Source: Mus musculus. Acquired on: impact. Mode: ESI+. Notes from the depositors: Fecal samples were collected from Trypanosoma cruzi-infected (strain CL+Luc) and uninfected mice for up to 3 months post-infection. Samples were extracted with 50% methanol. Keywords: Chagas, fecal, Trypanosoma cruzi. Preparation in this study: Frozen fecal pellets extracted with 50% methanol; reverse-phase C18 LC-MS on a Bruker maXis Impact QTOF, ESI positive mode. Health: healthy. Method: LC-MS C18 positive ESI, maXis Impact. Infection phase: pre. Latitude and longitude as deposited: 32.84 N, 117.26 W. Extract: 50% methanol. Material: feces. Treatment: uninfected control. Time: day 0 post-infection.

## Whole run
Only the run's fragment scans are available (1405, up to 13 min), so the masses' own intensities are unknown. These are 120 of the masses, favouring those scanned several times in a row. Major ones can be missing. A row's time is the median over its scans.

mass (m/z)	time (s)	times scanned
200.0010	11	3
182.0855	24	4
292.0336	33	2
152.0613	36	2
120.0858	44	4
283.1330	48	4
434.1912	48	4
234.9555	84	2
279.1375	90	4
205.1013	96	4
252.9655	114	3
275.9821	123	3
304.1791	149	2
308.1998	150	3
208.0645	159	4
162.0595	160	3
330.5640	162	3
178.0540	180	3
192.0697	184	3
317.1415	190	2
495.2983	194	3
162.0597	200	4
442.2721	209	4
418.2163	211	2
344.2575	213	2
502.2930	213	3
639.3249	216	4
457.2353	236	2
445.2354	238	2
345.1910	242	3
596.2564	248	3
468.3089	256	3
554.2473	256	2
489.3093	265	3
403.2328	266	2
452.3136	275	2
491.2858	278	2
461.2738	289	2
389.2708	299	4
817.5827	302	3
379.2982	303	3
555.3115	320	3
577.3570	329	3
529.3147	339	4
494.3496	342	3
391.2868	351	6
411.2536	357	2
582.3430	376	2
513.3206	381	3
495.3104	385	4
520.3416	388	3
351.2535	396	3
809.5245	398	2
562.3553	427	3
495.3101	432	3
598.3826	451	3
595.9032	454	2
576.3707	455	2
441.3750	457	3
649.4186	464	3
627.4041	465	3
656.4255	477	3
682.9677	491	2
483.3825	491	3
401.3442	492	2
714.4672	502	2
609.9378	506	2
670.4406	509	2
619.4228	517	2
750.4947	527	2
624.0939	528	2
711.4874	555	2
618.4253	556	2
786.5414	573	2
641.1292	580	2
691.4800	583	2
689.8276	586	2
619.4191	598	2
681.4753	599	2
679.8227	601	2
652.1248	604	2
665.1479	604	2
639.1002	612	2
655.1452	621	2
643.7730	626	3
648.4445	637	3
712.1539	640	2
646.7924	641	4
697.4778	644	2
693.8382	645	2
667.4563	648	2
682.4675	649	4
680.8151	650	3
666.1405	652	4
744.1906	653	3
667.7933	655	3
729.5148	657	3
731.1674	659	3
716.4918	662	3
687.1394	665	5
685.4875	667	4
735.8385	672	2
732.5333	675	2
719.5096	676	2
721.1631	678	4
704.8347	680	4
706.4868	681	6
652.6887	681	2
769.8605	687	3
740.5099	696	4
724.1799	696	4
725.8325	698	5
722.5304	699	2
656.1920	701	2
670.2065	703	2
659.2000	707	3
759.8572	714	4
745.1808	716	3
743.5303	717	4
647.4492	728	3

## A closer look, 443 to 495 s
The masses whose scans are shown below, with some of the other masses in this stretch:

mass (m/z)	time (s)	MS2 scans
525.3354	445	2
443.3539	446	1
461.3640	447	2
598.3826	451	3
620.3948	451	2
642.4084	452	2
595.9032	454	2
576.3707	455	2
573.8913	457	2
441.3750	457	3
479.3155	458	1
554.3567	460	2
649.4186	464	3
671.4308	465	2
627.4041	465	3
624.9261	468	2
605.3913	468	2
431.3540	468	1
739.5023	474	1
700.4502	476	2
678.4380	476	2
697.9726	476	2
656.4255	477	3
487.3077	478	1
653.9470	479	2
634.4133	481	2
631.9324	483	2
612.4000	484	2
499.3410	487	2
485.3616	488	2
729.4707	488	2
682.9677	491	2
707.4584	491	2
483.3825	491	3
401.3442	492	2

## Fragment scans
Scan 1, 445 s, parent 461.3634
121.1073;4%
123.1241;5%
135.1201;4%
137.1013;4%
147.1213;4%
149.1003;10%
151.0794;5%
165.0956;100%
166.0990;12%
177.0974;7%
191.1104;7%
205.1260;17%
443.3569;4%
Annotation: Ion formula probably C29H49O4+. A better scan would help confirm this. Some main peaks are unassigned, so the spectrum may be mixed.

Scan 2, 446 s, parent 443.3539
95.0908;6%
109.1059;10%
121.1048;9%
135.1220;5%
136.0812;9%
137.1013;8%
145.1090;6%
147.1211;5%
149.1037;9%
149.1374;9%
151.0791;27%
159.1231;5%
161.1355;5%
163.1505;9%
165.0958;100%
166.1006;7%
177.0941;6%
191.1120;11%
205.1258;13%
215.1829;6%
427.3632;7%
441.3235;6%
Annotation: Ion formula probably C29H47O3+. Some main peaks are unassigned, so the spectrum may be mixed.

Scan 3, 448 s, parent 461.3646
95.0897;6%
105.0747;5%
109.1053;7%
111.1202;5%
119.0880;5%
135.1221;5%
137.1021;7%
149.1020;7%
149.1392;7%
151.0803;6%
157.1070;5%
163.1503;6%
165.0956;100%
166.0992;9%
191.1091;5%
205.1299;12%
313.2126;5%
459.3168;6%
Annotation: Ion formula probably C29H49O4+. A better scan would help confirm this. Some main peaks are unassigned, so the spectrum may be mixed.

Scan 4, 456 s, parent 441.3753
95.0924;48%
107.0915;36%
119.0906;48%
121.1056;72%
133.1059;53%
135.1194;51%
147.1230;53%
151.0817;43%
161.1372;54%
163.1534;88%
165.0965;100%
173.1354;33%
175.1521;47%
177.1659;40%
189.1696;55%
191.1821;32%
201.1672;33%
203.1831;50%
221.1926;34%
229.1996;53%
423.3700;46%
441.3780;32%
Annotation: Ion formula C30H49O2+; adduct and structure open. Some main peaks are unassigned, so the spectrum may be mixed.

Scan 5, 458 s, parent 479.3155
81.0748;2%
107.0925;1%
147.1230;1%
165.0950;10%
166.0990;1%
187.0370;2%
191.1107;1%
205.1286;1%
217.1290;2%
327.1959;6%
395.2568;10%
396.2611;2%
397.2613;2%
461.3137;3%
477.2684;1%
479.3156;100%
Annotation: C29H44NaO4+; most likely C29H44O4 as [M+Na]+. No structure assigned.

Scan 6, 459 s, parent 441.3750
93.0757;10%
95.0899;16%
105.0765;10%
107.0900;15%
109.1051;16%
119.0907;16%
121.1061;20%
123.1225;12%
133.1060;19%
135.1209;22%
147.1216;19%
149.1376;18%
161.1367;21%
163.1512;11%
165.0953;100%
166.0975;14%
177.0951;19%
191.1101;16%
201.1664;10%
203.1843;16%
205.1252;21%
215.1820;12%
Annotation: Ion formula probably C30H49O2+. Some main peaks are unassigned, so the spectrum may be mixed.

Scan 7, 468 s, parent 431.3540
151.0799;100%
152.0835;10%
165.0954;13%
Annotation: Ion formula C28H47O3+; adduct and structure open. A better scan would help confirm this. Some main peaks are unassigned, so the spectrum may be mixed.

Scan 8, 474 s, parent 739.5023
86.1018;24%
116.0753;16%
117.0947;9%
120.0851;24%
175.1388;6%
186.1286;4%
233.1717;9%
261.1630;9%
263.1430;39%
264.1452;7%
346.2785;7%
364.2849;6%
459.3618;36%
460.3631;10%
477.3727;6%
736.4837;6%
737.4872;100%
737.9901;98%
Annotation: Ion formula probably C42H67N4O7+. A better scan would help confirm this.

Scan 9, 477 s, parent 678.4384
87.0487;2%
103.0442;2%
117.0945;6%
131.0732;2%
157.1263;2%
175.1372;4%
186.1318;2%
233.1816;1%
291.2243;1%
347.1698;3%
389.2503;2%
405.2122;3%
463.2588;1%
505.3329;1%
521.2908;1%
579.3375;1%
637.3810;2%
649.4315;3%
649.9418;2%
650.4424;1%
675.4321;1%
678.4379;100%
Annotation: Mass differences fit CO to 650.4424.

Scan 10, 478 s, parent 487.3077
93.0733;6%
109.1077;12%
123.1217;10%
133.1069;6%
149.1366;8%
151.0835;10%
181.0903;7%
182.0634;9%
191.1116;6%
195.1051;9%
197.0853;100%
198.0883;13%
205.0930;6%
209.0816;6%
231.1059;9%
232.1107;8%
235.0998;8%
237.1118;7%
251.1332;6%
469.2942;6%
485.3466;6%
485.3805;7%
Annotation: Ion formula probably C29H43O6+. Some main peaks are unassigned, so the spectrum may be mixed.

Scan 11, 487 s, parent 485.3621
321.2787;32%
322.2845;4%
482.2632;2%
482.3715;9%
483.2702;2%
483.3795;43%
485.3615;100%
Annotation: Ion formula C29H50NaO4+; adduct and structure open. Another ion of the same compound would help confirm this.

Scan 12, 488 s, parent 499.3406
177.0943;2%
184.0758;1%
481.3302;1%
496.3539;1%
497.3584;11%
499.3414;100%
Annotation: Ion formula probably C29H48NaO5+. A better scan would help confirm this.

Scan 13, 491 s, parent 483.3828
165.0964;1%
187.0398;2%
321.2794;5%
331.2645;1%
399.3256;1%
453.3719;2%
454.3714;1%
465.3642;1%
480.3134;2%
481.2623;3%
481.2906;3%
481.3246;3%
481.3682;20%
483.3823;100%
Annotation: Ion formula probably C30H52NaO3+. A better scan would help confirm this.

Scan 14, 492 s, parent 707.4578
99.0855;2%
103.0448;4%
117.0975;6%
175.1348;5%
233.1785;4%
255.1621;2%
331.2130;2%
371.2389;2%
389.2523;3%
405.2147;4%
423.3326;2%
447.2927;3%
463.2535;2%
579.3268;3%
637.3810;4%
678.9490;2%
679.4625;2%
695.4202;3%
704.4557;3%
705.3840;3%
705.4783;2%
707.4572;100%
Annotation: Ion formula probably C34H68NaO13+. A better scan would help confirm this.

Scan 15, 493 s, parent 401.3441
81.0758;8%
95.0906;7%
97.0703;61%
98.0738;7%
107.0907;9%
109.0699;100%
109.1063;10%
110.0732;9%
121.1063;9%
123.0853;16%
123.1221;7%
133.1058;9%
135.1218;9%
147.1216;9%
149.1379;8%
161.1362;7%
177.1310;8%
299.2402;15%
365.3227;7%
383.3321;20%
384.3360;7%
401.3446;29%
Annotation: C27H45O2+; most likely C27H44O2 as [M+H]+. No structure assigned. Some main peaks are unassigned, so the spectrum may be mixed.

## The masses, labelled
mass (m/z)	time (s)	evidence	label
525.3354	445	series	probably an ethoxylated polymer, one of a series 44.026 Da apart in neutral mass
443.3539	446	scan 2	tentatively C29H47O3+ (the spectrum may be mixed)
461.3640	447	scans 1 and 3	tentatively C29H49O4+ (the spectrum may be mixed)
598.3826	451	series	probably an ethoxylated polymer, one of a series 44.026 Da apart in neutral mass
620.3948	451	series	probably an ethoxylated polymer, one of a series 44.026 Da apart in neutral mass
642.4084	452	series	probably an ethoxylated polymer, one of a series 44.026 Da apart in neutral mass
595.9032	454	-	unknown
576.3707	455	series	probably an ethoxylated polymer, one of a series 44.026 Da apart in neutral mass
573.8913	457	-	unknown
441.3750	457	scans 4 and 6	probably C30H49O2+ (the spectrum may be mixed)
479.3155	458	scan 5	probably C29H44O4 [M+Na]+
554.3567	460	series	probably an ethoxylated polymer, one of a series 44.026 Da apart in neutral mass
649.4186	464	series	probably an ethoxylated polymer, one of a series 44.026 Da apart in neutral mass
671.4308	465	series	probably an ethoxylated polymer, one of a series 44.026 Da apart in neutral mass
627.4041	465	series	probably an ethoxylated polymer, one of a series 44.026 Da apart in neutral mass
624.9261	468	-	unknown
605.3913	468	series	probably an ethoxylated polymer, one of a series 44.026 Da apart in neutral mass
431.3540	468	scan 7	probably C28H47O3+ (the spectrum may be mixed)
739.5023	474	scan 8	tentatively C42H67N4O7+
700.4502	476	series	probably an ethoxylated polymer, one of a series 44.026 Da apart in neutral mass
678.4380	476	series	probably an ethoxylated polymer, one of a series 44.026 Da apart in neutral mass
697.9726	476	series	probably an ethoxylated polymer, one of a series 44.026 Da apart in neutral mass
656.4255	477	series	probably an ethoxylated polymer, one of a series 44.026 Da apart in neutral mass
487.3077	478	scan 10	tentatively C29H43O6+ (the spectrum may be mixed)
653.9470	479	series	probably an ethoxylated polymer, one of a series 44.026 Da apart in neutral mass
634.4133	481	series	probably an ethoxylated polymer, one of a series 44.026 Da apart in neutral mass
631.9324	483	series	probably an ethoxylated polymer, one of a series 44.026 Da apart in neutral mass
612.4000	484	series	probably an ethoxylated polymer, one of a series 44.026 Da apart in neutral mass
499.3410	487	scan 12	tentatively C29H48NaO5+
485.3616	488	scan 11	probably C29H50NaO4+
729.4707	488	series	probably an ethoxylated polymer, one of a series 44.026 Da apart in neutral mass
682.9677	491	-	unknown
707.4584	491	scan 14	tentatively C34H68NaO13+, in a PEG-type series, so probably a contaminant
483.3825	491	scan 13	tentatively C30H52NaO3+
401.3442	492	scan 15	probably C27H44O2 [M+H]+ (the spectrum may be mixed)